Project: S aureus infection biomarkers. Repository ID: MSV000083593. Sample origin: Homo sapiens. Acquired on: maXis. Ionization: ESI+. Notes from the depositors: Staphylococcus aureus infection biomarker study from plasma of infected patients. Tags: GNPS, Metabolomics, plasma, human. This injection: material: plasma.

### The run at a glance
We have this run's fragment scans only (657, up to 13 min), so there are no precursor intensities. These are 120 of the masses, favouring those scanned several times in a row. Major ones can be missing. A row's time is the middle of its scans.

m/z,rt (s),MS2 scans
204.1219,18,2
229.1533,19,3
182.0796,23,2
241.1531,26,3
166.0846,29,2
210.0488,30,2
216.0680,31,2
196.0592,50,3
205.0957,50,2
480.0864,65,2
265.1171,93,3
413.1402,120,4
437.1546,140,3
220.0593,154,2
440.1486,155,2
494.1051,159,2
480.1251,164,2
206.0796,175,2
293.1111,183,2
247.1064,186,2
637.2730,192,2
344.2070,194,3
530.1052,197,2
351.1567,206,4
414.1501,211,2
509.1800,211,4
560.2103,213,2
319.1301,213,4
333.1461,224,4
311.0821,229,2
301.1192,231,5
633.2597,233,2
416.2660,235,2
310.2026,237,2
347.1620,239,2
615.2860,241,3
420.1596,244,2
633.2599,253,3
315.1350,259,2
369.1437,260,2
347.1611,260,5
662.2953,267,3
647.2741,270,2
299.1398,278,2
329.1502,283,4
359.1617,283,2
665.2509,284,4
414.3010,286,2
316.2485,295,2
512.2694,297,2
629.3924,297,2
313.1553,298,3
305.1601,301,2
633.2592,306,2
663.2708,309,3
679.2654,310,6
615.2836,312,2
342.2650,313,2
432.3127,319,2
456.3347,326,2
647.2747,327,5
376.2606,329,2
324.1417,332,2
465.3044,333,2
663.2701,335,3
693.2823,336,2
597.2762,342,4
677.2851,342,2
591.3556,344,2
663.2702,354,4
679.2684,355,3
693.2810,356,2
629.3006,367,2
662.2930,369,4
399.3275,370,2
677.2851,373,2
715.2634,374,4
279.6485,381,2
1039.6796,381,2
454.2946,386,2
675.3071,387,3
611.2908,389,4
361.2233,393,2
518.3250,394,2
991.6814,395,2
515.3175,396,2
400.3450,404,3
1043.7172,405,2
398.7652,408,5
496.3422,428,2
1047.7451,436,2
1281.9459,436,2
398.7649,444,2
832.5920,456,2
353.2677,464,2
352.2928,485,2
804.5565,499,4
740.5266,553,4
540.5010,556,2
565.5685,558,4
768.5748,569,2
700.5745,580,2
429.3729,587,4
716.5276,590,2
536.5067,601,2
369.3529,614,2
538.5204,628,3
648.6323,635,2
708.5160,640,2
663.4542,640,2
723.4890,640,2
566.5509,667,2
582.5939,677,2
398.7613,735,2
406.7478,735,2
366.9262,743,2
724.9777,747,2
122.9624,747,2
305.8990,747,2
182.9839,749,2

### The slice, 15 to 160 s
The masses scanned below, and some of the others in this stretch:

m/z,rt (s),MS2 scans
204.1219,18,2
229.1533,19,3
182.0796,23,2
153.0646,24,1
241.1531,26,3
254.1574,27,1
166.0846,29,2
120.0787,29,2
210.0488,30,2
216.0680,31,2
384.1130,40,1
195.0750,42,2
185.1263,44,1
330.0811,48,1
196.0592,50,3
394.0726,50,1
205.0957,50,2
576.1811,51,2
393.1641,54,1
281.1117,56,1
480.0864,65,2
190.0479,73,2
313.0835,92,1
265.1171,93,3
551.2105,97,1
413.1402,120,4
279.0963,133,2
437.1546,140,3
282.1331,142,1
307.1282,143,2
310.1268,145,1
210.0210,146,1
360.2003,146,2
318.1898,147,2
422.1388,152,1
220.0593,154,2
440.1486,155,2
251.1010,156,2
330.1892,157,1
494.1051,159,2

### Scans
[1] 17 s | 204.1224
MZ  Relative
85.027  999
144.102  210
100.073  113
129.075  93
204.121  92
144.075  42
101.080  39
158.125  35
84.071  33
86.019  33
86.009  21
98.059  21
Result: Composition C9H18NO4+; not identified further. A better scan would help confirm this.
Peaks:
- m/z 204.121 C9H18NO4+ (precursor)
- m/z 144.102 C7H14NO2+ (loss of C2H4O2)
- m/z 85.027 C4H5O2+

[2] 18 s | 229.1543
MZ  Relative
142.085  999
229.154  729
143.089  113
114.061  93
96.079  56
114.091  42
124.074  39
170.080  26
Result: Tentatively Tmap, CC(C(=O)N1CCCC1C(=O)[O-])[N+](C)(C)C (C11H21N2O3, [M]+).
Peaks:
- m/z 229.154 C11H21N2O3+ (precursor)
- m/z 142.085 C7H12NO2+ (loss of C4H9NO)
- m/z 114.091 C6H12NO+
- m/z 96.079 C6H10N+
Structure candidates, most likely first:
- Tmap, CC(C(=O)N1CCCC1C(=O)[O-])[N+](C)(C)C as [M]+ 0.68
- C[N+](C)(C)CCC(=O)N1CCCC1C(=O)O as [M]+ (in silico) 0.03
- something else 0.29

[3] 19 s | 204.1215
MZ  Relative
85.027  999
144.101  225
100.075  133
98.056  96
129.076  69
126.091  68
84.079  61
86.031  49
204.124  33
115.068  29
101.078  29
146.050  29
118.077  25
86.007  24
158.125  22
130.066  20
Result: Composition C9H18NO4+; not identified further.
Peaks:
- m/z 204.124 C9H18NO4+ (precursor)
- m/z 144.101 C7H14NO2+ (loss of C2H4O2)
- m/z 126.091 C7H12NO+ (loss of C2H6O3)
- m/z 100.075 C5H10NO+
- m/z 85.027 C4H5O2+
- m/z 84.079 C5H10N+

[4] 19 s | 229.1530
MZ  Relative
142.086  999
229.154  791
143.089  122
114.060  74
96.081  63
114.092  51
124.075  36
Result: Tentatively Tmap, CC(C(=O)N1CCCC1C(=O)[O-])[N+](C)(C)C (C11H21N2O3, [M]+).
Peaks:
- m/z 229.154 C11H21N2O3+ (precursor)
- m/z 142.086 C7H12NO2+ (loss of C4H9NO)
- m/z 114.092 C6H12NO+
- m/z 96.081 C6H10N+
Structure candidates, most likely first:
- Tmap, CC(C(=O)N1CCCC1C(=O)[O-])[N+](C)(C)C as [M]+ 0.68
- C[N+](C)(C)CCC(=O)N1CCCC1C(=O)O as [M]+ (in silico) 0.03
- something else 0.29

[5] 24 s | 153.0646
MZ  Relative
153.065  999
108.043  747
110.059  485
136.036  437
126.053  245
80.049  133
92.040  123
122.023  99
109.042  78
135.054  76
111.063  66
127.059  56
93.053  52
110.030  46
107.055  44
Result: C7H8N2O2, seen as [M+H]+; assigned to N1-Methyl-2-pyridone-5-carboxamide, Cn1cc(C(N)=O)ccc1=O.
Peaks:
- m/z 153.065 C7H9N2O2+ (precursor)
- m/z 135.054 C7H7N2O+ (loss of H2O)
- m/z 126.053 C6H8NO2+ (loss of HCN)
- m/z 122.023 C6H4NO2+ (loss of CH5N)
- m/z 110.059 C6H8NO+ (loss of HNCO)
- m/z 108.043 C6H6NO+ (loss of CH3NO)
- m/z 80.049 C5H6N+ (loss of C2H3NO2)
Structure candidates for C7H8N2O2 [M+H]+, most likely first:
- N1-Methyl-2-pyridone-5-carboxamide, Cn1cc(C(N)=O)ccc1=O 0.93
- something else 0.07

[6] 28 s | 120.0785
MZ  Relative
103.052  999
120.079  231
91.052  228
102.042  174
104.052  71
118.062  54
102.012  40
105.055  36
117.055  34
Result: Ranked ion formulas (unconfirmed): C6H11NNa+ 0.18. Mass differences fit NH3 to 103.052.

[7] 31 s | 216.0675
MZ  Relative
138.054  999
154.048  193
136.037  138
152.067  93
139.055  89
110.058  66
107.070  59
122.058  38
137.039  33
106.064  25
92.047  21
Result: Likely formula C9H13NO3S ([M+H]+, ion C9H14NO3S+). Likely class: Pyridines and derivatives.
Peaks:
- m/z 154.048 C7H8NO3+ (loss of C2H6S)
- m/z 138.054 C7H8NO2+ (loss of C2H6OS)
- m/z 136.037 C7H6NO2+
- m/z 110.058 C6H8NO+
- m/z 107.070 C4H11O3+
Structure candidates for C9H13NO3S [M+H]+, most likely first:
- 3,4-dimethoxy-2-(methylsulfinylmethyl)pyridine, COc1ccnc(CS(C)=O)c1OC 0.36
- something else 0.64

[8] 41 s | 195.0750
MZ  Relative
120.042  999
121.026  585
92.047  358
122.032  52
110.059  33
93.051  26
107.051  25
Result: [M+H]+ of C9H10N2O3, probably 4-Aminohippuric acid, Nc1ccc(C(=O)NCC(=O)O)cc1.
Peaks:
- m/z 121.026 C7H5O2+ (loss of C2H6N2O)
- m/z 120.042 C7H6NO+ (*C(=O)c1ccc(N)cc1)
Structure candidates for C9H10N2O3 [M+H]+, most likely first:
- 4-Aminohippuric acid, Nc1ccc(C(=O)NCC(=O)O)cc1 0.81
- something else 0.19

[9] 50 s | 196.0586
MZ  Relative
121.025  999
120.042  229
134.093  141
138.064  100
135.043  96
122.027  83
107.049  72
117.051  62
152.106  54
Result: Composition C9H10NO4+; not identified further. A better scan would help confirm this. Some main peaks are unassigned, so the spectrum may be mixed.

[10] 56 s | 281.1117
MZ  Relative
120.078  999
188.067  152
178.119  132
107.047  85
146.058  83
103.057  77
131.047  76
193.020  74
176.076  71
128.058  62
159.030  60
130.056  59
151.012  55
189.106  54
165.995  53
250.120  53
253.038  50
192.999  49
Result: Ion formula probably C13H17N2O5+. A better scan would help confirm this.
Peaks:
- m/z 159.030 C6H7O5+
- m/z 146.058 C9H8NO+
- m/z 131.047 C9H7O+
- m/z 107.047 C2H7N2O3+
Structure candidates for C13H16N2O5 [M+H]+, most likely first:
- beta-aspartyl-phenylalanine, NC(CC(=O)NC(Cc1ccccc1)C(=O)O)C(=O)O 0.29
- Asp-Phe, NC(CC(=O)O)C(=O)NC(Cc1ccccc1)C(=O)O 0.03
- something else 0.68

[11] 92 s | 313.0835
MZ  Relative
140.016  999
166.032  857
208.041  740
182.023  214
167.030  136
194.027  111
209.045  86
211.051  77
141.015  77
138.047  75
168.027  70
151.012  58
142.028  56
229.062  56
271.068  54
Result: [M+H]+ of C13H16N2O5S, probably Acetaminophen mercapturate, CC(=O)Nc1ccc(O)c(SCC(NC(C)=O)C(=O)O)c1. Likely class: Carboxylic acids and derivatives.
Peaks:
- m/z 194.027 C9H8NO2S+
- m/z 168.027 C7H6NO4+
- m/z 166.032 C8H8NOS+
- m/z 140.016 C6H6NOS+
Structure candidates for C13H16N2O5S [M+H]+, most likely first:
- Acetaminophen mercapturate, CC(=O)Nc1ccc(O)c(SCC(NC(C)=O)C(=O)O)c1 0.78
- something else 0.22

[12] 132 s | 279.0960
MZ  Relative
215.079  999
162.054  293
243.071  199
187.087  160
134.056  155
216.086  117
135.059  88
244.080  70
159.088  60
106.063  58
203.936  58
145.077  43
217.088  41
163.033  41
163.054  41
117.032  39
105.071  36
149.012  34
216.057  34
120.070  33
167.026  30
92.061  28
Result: Likely formula C13H14N2O5 ([M+H]+, ion C13H15N2O5+).
Peaks:
- m/z 215.079 C12H11N2O2+ (loss of CH2O2 + H2O)
- m/z 187.087 C11H11N2O+ (loss of C2H4O4)
- m/z 163.033 C4H7N2O5+
- m/z 162.054 C9H8NO2+
- m/z 145.077 C9H9N2+

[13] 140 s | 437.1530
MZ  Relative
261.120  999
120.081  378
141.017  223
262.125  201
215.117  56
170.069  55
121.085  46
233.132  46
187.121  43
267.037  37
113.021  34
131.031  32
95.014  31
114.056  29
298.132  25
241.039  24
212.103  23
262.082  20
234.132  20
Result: Likely formula C20H24N2O9 ([M+H]+, ion C20H25N2O9+). Likely class: Organooxygen compounds. A better scan would help confirm this.
Peaks:
- m/z 233.132 C18H17+
- m/z 215.117 C13H15N2O+
- m/z 187.121 C12H15N2+
- m/z 141.017 C6H5O4+
- m/z 120.081 C8H10N+
Structure candidates for C20H24N2O9 [M+H]+, most likely first:
- O=C(O)C1OC(OC2CC3C(=O)NC(Cc4ccccc4)C(=O)N3C2)C(O)C(O)C1O (in silico) 0.15
- something else 0.85

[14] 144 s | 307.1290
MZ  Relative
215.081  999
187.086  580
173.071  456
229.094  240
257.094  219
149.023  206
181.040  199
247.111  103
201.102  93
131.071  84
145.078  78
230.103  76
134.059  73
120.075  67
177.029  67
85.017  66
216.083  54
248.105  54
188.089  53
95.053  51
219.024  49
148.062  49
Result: Ion formula probably C15H19N2O5+.
Peaks:
- m/z 257.094 C14H13N2O3+
- m/z 230.103 C10H16NO5+ (loss of C5H3N)
- m/z 215.081 C12H11N2O2+ (loss of C3H8O3)
- m/z 201.102 C12H13N2O+
- m/z 187.086 C11H11N2O+
- m/z 177.029 C8H5N2O3+
- m/z 173.071 C10H9N2O+
- m/z 149.023 C8H5O3+
- m/z 148.062 C5H10NO4+
- m/z 134.059 C8H8NO+
- m/z 131.071 C6H11O3+

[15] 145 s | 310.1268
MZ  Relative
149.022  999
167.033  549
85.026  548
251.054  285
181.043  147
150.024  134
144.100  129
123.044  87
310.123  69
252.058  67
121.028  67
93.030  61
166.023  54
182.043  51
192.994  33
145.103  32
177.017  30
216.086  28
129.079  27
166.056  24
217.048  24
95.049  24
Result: Likely formula C15H19NO6 ([M+H]+, ion C15H20NO6+).
Peaks:
- m/z 251.054 C12H11O6+ (loss of C3H9N)
- m/z 182.043 C8H8NO4+
- m/z 167.033 C8H7O4+
- m/z 149.022 C8H5O3+
- m/z 144.100 C7H14NO2+
- m/z 123.044 C7H7O2+
- m/z 121.028 C7H5O2+
- m/z 85.026 C4H5O2+
Structure candidates for C15H19NO6 [M+H]+, most likely first:
- C[N+](C)(C)CC(CC(=O)[O-])OC(=O)c1ccc2c(c1)OCO2 (in silico) 0.13
- C[N+](C)(C)CC(CC(=O)[O-])OC(=O)c1cccc(C(=O)O)c1 (in silico) 0.03
- something else 0.84

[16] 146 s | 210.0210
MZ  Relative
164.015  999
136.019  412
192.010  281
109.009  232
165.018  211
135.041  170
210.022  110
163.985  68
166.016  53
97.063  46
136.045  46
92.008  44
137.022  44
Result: Likely formula C9H7NO3S ([M+H]+, ion C9H8NO3S+).
Peaks:
- m/z 210.022 C9H8NO3S+ (precursor)
- m/z 192.010 C9H6NO2S+ (loss of H2O)
- m/z 164.015 C8H6NOS+ (loss of CH2O2)
- m/z 109.009 C6H5S+
Structure candidates for C9H7NO3S [M+H]+, most likely first:
- 2-(2-oxo-1,3-benzothiazol-3-yl)acetic acid, O=C(O)Cn1c(=O)sc2ccccc21 0.17
- 2-(2-thiophen-2-yl-1,3-oxazol-4-yl)acetic acid, O=C(O)Cc1coc(-c2cccs2)n1 0.09
- something else 0.74

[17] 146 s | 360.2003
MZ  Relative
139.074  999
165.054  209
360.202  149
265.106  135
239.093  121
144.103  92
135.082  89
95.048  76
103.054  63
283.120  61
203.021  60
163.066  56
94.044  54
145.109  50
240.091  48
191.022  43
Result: Ion formula probably C17H30NO7+. A better scan would help confirm this.
Peaks:
- m/z 360.202 C17H30NO7+ (precursor)
- m/z 265.106 C14H17O5+
- m/z 165.054 C9H9O3+
- m/z 144.103 C7H14NO2+
- m/z 139.074 C8H11O2+
- m/z 135.082 C9H11O+
- m/z 103.054 C8H7+
- m/z 95.048 C6H7O+

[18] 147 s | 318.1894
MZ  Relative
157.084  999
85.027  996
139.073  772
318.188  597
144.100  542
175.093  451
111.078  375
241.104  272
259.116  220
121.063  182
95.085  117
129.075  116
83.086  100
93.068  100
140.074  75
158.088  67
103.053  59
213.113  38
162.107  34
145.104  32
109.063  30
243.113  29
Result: Tentatively the lipid CAR 8:1;O2 (C15H27NO6, [M+H]+).
Peaks:
- m/z 318.188 C15H28NO6+ (precursor)
- m/z 259.116 C12H19O6+ (loss of C3H9N)
- m/z 241.104 C12H17O5+
- m/z 157.084 C8H13O3+
- m/z 144.100 C7H14NO2+
- m/z 121.063 C8H9O+
- m/z 103.053 C8H7+
- m/z 95.085 C7H11+
- m/z 93.068 C7H9+
- m/z 85.027 C4H5O2+
- m/z 83.086 C6H11+

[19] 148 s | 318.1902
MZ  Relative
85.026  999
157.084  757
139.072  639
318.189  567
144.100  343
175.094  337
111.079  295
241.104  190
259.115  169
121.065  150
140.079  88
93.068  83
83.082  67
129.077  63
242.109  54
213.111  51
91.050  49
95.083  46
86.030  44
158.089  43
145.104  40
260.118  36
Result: Tentatively the lipid CAR 8:1;O2 (C15H27NO6, [M+H]+).
Peaks:
- m/z 318.189 C15H28NO6+ (precursor)
- m/z 259.115 C12H19O6+ (loss of C3H9N)
- m/z 241.104 C12H17O5+
- m/z 213.111 C11H17O4+
- m/z 157.084 C8H13O3+
- m/z 144.100 C7H14NO2+
- m/z 121.065 C8H9O+
- m/z 111.079 C7H11O+
- m/z 93.068 C7H9+
- m/z 85.026 C4H5O2+

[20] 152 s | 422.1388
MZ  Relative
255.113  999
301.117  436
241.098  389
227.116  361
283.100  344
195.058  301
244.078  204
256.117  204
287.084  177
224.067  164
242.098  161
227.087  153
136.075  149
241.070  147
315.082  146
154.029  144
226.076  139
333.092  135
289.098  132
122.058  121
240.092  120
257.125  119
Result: Ranked ion formulas (unconfirmed): C19H24N3O6S+ 0.20.

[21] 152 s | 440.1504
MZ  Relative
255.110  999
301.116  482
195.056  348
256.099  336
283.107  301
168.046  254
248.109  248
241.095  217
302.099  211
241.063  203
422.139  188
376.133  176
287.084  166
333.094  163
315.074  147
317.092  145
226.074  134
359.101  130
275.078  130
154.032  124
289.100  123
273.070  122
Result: Likely formula C19H25N3O7S ([M+H]+, ion C19H26N3O7S+). A better scan would help confirm this.
Peaks:
- m/z 422.139 C19H24N3O6S+ (loss of H2O)
- m/z 376.133 C18H22N3O4S+ (loss of CH2O2 + H2O)
- m/z 333.094 C17H17O7+
- m/z 301.116 C16H17N2O4+
- m/z 255.110 C15H15N2O2+
- m/z 241.095 C14H13N2O2+
- m/z 226.074 C7H16NO5S+
- m/z 168.046 C8H10NOS+

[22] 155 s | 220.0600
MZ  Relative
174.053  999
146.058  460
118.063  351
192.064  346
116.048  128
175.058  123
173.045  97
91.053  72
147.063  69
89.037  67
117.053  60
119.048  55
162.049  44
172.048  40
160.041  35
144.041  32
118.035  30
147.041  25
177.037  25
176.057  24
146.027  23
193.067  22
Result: Likely formula C11H9NO4 ([M+H]+, ion C11H10NO4+).
Peaks:
- m/z 192.064 C10H10NO3+ (loss of CO)
- m/z 174.053 C10H8NO2+ (loss of CH2O2)
- m/z 146.058 C9H8NO+ (loss of C2H2O3)
- m/z 119.048 C8H7O+
- m/z 118.063 C8H8N+
- m/z 116.048 C8H6N+
- m/z 91.053 C7H7+
- m/z 89.037 C7H5+
Structure candidates for C11H9NO4 [M+H]+, most likely first:
- 4-hydroxy-8-methoxyquinoline-2-carboxylic acid, COc1cccc2c(O)cc(C(=O)O)nc12 0.40
- 2-(8-hydroxy-4-oxo-1H-quinolin-2-yl)acetic acid, O=C(O)Cc1cc(=O)c2cccc(O)c2[nH]1 0.04
- something else 0.56

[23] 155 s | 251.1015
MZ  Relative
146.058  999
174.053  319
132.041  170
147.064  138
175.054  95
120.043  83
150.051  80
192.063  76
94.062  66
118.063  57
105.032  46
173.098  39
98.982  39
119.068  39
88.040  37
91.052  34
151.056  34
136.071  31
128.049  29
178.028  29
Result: Tentatively 2-acetamido-4-(2-aminophenyl)-4-oxobutanoic acid, CC(=O)NC(CC(=O)c1ccccc1N)C(=O)O (C12H14N2O4, [M+H]+). Likely class: Organooxygen compounds.
Peaks:
- m/z 174.053 C10H8NO2+ (loss of C2H7NO2)
- m/z 120.043 C7H6NO+
- m/z 105.032 C7H5O+
Structure candidates for C12H14N2O4 [M+H]+, most likely first:
- 2-acetamido-4-(2-aminophenyl)-4-oxobutanoic acid, CC(=O)NC(CC(=O)c1ccccc1N)C(=O)O 0.56
- something else 0.44

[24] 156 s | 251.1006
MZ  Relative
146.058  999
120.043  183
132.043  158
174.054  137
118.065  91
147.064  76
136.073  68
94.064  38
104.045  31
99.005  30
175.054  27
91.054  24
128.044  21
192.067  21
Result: Tentatively 2-acetamido-4-(2-aminophenyl)-4-oxobutanoic acid, CC(=O)NC(CC(=O)c1ccccc1N)C(=O)O (C12H14N2O4, [M+H]+). Likely class: Organooxygen compounds.
Peaks:
- m/z 174.054 C10H8NO2+ (loss of C2H7NO2)
- m/z 146.058 C9H8NO+
- m/z 132.043 C8H6NO+
- m/z 120.043 C7H6NO+
- m/z 118.065 C8H8N+
Structure candidates for C12H14N2O4 [M+H]+, most likely first:
- 2-acetamido-4-(2-aminophenyl)-4-oxobutanoic acid, CC(=O)NC(CC(=O)c1ccccc1N)C(=O)O 0.56
- something else 0.44

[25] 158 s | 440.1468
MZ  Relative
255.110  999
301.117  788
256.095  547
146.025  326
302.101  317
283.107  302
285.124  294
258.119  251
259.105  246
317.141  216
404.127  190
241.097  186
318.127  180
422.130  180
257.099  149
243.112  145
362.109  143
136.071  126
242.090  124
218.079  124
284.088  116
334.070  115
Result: Likely formula C19H25N3O7S ([M+H]+, ion C19H26N3O7S+).
Peaks:
- m/z 404.127 C19H22N3O5S+ (loss of 2 H2O)
- m/z 301.117 C16H17N2O4+
- m/z 259.105 C14H15N2O3+
- m/z 243.112 C14H15N2O2+
- m/z 242.090 C13H12N3O2+
- m/z 241.097 C14H13N2O2+
- m/z 218.079 C12H12NO3+
- m/z 136.071 C3H10N3O3+

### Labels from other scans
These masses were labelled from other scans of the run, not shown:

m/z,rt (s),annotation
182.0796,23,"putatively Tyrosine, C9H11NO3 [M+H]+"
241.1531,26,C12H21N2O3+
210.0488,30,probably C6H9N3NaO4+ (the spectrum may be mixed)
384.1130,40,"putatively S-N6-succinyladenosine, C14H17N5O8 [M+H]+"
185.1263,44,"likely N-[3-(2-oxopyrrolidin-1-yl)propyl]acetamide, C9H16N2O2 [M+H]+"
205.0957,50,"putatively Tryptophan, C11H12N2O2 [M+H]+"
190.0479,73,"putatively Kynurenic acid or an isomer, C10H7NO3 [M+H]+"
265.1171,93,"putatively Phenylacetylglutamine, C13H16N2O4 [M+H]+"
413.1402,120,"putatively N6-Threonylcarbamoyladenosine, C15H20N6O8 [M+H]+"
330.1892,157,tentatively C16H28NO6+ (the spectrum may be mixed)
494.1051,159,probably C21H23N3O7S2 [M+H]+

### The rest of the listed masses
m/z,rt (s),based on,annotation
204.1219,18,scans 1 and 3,probably C9H18NO4+
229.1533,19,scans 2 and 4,"tentatively Tmap, C11H21N2O3 [M]+"
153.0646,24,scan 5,"N1-Methyl-2-pyridone-5-carboxamide, C7H8N2O2 [M+H]+"
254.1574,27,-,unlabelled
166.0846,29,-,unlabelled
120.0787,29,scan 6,unlabelled
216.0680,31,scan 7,probably C9H13NO3S [M+H]+
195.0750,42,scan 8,"likely 4-Aminohippuric acid, C9H10N2O3 [M+H]+"
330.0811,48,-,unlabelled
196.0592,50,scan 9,probably C9H10NO4+ (the spectrum may be mixed)
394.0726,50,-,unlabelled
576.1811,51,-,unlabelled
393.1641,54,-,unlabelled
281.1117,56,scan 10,tentatively C13H17N2O5+
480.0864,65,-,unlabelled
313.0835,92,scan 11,"likely Acetaminophen mercapturate, C13H16N2O5S [M+H]+"
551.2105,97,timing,probably [2M+Na]+ of the molecule that gives 265.1171 (putatively Phenylacetylglutamine)
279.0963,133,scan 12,probably C13H14N2O5 [M+H]+
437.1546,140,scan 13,probably C20H24N2O9 [M+H]+
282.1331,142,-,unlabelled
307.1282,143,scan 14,tentatively C15H19N2O5+
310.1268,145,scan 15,probably C15H19NO6 [M+H]+
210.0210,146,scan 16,probably C9H7NO3S [M+H]+
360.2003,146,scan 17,tentatively C17H30NO7+
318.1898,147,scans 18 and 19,"tentatively CAR 8:1;O2, C15H27NO6 [M+H]+"
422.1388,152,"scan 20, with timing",probably [M+H-H2O]+ of the molecule that gives 440.1486 (C19H25N3O7S)
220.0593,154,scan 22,probably C11H9NO4 [M+H]+
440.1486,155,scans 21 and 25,probably C19H25N3O7S [M+H]+
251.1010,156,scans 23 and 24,"tentatively 2-acetamido-4-(2-aminophenyl)-4-oxobutanoic acid, C12H14N2O4 [M+H]+"

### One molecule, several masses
- At 93 s, 2 masses probably come from one molecule, putatively Phenylacetylglutamine (C13H16N2O4): 265.1171 [M+H]+ and 551.2105 [2M+Na]+.
- At 155 s, 2 masses probably come from one molecule, C19H25N3O7S: 440.1486 [M+H]+ and 422.1388 [M+H-H2O]+.